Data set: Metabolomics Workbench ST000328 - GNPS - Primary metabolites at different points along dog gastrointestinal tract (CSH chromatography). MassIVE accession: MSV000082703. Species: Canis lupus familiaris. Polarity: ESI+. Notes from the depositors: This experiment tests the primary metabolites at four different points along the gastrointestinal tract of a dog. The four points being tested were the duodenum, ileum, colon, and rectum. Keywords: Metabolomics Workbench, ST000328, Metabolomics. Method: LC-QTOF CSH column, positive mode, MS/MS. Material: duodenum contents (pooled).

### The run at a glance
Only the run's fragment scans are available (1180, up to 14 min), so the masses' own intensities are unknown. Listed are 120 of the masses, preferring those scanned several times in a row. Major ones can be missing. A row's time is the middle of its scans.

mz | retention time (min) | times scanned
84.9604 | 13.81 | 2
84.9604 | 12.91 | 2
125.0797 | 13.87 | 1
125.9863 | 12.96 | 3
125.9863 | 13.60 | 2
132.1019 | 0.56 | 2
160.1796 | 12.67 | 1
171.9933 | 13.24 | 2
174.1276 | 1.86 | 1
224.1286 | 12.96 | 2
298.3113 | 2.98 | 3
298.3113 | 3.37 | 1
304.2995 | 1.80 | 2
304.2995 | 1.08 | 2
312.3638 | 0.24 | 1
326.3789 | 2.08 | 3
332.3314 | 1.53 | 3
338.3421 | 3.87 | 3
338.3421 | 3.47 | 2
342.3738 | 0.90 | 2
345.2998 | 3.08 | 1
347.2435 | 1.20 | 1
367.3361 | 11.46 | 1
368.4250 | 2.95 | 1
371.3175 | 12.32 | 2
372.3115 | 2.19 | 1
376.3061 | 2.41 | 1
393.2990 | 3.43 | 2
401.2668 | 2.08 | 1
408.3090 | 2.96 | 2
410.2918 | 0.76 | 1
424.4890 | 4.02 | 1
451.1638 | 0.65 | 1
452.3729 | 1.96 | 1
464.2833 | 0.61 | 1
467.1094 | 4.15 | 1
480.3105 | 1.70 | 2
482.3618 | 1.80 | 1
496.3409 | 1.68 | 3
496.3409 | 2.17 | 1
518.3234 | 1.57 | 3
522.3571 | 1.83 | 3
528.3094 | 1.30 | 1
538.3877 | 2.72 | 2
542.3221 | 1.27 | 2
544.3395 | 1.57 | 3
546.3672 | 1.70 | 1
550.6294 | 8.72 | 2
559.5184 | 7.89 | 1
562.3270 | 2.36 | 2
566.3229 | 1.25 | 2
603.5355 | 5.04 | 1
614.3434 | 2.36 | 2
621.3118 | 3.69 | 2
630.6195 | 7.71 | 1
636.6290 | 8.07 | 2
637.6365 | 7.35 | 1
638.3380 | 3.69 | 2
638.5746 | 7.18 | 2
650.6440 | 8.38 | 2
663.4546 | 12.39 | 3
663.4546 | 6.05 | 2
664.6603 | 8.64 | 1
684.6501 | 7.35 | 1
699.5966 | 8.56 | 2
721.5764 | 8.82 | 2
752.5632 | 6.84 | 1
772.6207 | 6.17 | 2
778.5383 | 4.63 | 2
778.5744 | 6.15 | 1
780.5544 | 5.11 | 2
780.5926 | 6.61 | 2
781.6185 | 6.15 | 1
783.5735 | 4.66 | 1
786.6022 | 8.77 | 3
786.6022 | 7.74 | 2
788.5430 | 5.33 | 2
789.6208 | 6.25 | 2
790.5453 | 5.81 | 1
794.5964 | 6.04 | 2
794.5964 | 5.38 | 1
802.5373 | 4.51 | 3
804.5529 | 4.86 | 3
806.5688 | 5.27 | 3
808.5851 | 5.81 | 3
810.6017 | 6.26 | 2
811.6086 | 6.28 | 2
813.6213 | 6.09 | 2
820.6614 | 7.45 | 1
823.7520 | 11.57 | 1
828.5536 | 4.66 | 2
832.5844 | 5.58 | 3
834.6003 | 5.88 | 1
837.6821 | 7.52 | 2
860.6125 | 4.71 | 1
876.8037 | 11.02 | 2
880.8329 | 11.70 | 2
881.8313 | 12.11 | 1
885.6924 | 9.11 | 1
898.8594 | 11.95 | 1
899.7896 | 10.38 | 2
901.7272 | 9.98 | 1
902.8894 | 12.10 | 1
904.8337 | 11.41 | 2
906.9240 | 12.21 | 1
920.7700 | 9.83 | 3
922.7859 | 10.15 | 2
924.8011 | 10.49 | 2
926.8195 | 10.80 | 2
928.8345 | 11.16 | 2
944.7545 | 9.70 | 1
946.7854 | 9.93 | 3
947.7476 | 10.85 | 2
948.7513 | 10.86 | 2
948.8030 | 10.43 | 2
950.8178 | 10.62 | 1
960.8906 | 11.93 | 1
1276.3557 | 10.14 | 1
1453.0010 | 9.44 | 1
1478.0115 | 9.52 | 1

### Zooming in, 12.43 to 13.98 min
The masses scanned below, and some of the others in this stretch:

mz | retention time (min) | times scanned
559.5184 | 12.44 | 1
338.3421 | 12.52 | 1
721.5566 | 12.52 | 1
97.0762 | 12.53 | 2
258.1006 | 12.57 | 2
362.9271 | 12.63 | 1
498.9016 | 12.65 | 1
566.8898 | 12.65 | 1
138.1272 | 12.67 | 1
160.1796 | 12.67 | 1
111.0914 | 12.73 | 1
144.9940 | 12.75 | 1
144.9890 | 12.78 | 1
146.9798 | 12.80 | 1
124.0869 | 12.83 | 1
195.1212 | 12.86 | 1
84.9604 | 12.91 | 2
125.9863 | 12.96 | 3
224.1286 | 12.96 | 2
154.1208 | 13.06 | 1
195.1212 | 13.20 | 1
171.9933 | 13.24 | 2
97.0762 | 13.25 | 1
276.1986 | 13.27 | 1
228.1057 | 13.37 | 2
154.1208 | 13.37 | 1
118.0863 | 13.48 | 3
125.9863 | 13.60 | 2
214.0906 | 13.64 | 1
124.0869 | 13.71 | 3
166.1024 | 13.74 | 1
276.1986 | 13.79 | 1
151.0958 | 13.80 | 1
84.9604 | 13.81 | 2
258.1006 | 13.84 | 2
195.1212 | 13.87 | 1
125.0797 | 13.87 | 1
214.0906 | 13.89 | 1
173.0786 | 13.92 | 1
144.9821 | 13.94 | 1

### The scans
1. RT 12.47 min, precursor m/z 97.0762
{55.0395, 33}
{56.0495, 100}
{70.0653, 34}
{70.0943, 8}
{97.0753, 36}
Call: The ion is C5H9N2+. Estimated probability 1.00.
Fragment ions: m/z 97.0753 C5H9N2+ (precursor); m/z 70.0653 C4H8N+; m/z 56.0495 C3H6N+

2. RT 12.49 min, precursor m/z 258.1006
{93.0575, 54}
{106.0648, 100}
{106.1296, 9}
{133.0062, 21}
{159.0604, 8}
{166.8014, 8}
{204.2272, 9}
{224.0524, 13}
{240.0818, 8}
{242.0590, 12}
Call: Low-mass fragments fit 106.0648 C7H8N+. No confident formula. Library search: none.

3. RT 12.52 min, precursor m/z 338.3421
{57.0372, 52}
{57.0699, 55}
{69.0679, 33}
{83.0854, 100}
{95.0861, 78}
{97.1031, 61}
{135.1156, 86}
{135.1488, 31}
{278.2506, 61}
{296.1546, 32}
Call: The ion is C22H44NO+. Much of the strong signal is not assigned to this ion.

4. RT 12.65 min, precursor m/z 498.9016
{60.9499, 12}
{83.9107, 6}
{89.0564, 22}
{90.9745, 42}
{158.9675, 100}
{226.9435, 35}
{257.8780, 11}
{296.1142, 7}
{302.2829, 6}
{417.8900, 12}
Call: Reads as salt cluster ion. Estimated probability 0.65.

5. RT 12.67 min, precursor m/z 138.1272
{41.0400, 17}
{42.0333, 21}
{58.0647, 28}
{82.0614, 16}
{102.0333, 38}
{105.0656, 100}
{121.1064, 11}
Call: Low-mass fragments fit 58.0647 C3H8N+, 42.0333 C2H4N+. No confident formula. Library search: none.

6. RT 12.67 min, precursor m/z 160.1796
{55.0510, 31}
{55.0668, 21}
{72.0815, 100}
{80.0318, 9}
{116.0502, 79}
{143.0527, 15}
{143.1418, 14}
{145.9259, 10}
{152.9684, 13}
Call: Low-mass fragments fit 72.0815 C4H10N+. No confident formula. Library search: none.

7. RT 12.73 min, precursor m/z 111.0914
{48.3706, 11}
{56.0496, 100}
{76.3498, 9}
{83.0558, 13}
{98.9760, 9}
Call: The ion is C6H11N2+. Estimated probability 0.91.
Fragment ions: m/z 56.0496 C3H6N+

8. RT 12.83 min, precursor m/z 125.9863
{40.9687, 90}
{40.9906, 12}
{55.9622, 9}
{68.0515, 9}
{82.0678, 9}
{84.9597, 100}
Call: Reads as inorganic or metal-containing ion. Estimated probability 0.65.

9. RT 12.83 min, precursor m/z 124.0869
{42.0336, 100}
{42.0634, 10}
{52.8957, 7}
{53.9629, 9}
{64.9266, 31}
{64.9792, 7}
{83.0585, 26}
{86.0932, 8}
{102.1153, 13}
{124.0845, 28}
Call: Tentatively 3,3'-Iminobispropanenitrile, N#CCCNCCC#N (C6H9N3, [M+H]+). Estimated probability 0.58. Likely class: Organonitrogen compounds. A better scan would help confirm this.
Fragment ions: m/z 42.0336 C2H4N+
Candidates for C6H9N3 [M+H]+, with the chance of each: 0.58 3,3'-Iminobispropanenitrile, N#CCCNCCC#N; 0.14 2,5-dimethylpyrimidin-4-amine, Cc1ncc(C)c(N)n1; 0.03 3-aminohexanedinitrile, N#CCCC(N)CC#N; 0.25 something else

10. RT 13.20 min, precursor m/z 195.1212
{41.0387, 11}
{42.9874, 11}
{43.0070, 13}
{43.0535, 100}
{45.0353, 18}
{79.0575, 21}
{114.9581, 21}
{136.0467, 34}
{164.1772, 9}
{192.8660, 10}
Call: Neutral losses: C3H9N to 136.0467. Low-mass fragments fit 43.0535 C3H7+, 41.0387 C3H5+. No confident formula. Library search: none.

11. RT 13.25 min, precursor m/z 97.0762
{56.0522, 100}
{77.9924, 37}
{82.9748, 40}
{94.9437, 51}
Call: Tentative composition C5H9N2+. Much of the strong signal is not assigned to this ion.

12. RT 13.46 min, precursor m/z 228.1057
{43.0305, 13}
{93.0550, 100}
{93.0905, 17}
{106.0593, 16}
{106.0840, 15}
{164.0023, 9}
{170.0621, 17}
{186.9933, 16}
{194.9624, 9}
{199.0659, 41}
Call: No confident formula. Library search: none.

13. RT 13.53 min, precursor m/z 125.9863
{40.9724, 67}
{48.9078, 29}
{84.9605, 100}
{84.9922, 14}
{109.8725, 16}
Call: Reads as inorganic or metal-containing ion. Estimated probability 0.65.

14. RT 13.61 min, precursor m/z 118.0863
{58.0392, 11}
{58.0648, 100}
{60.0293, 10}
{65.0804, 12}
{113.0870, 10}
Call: The ion is C5H12NO2+. Estimated probability 1.00.
Fragment ions: m/z 58.0648 C3H8N+

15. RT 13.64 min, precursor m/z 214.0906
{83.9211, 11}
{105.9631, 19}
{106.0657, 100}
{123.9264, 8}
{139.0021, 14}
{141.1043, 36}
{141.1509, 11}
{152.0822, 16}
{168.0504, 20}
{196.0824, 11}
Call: Low-mass fragments fit 106.0657 C7H8N+. No confident formula. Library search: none.

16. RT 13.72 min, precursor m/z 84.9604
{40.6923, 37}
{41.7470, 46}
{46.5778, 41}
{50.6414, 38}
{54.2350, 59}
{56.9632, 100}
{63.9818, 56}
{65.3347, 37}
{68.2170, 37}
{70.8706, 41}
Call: Reads as inorganic or metal-containing ion. Estimated probability 0.80.

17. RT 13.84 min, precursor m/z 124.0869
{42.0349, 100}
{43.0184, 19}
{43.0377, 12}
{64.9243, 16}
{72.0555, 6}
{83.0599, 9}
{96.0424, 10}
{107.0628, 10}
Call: The ion is C6H10N3+. A better scan would help confirm this.

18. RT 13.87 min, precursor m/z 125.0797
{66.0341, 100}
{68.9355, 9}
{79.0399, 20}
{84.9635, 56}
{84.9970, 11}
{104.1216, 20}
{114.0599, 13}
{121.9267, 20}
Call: Low-mass fragments fit 79.0399 C2H7O3+. No confident formula. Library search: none.

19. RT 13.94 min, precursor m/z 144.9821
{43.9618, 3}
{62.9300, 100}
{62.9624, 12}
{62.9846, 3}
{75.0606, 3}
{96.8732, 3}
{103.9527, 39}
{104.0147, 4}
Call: Reads as inorganic or metal-containing ion. Estimated probability 0.80.

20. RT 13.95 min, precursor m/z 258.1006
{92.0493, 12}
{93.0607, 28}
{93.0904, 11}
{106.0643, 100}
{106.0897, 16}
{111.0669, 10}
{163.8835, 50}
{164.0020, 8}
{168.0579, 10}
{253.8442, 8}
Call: Low-mass fragments fit 106.0643 C7H8N+, 92.0493 C6H6N+. No confident formula. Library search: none.

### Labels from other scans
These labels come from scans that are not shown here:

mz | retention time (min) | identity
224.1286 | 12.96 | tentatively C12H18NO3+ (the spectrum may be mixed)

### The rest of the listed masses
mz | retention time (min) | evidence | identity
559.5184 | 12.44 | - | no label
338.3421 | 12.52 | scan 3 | probably C22H44NO+ (the spectrum may be mixed)
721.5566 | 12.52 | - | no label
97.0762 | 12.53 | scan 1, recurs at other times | C5H9N2+ (perhaps background, or a peak's tail)
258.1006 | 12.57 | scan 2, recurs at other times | no label (perhaps background, or a peak's tail)
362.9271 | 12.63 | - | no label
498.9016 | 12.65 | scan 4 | probably a salt cluster ion
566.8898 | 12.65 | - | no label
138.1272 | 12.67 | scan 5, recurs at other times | no label (perhaps background, or a peak's tail)
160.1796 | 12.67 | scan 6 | no label
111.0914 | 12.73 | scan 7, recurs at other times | C6H11N2+ (perhaps background, or a peak's tail)
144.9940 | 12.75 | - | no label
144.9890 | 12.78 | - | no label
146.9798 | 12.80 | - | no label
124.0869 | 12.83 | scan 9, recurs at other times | tentatively 3,3'-Iminobispropanenitrile, C6H9N3 [M+H]+ (perhaps background, or a peak's tail)
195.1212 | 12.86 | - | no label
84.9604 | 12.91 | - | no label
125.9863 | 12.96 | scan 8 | probably an inorganic or metal-containing ion
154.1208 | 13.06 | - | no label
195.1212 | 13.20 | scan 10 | no label
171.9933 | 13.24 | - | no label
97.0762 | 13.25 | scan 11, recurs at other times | tentatively C5H9N2+ (the spectrum may be mixed) (perhaps background, or a peak's tail)
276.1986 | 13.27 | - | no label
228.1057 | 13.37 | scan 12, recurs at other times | no label (perhaps background, or a peak's tail)
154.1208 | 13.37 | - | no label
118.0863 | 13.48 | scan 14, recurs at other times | C5H12NO2+ (perhaps background, or a peak's tail)
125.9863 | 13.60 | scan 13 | probably an inorganic or metal-containing ion
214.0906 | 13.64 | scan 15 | no label
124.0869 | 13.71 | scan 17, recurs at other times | probably C6H10N3+ (perhaps background, or a peak's tail)
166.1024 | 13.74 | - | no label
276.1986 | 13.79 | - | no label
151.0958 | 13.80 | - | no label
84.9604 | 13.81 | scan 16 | probably an inorganic or metal-containing ion
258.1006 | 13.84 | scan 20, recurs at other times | no label (perhaps background, or a peak's tail)
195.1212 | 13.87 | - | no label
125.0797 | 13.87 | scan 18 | no label
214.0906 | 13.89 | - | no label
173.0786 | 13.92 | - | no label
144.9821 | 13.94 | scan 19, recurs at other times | probably an inorganic or metal-containing ion (perhaps background, or a peak's tail)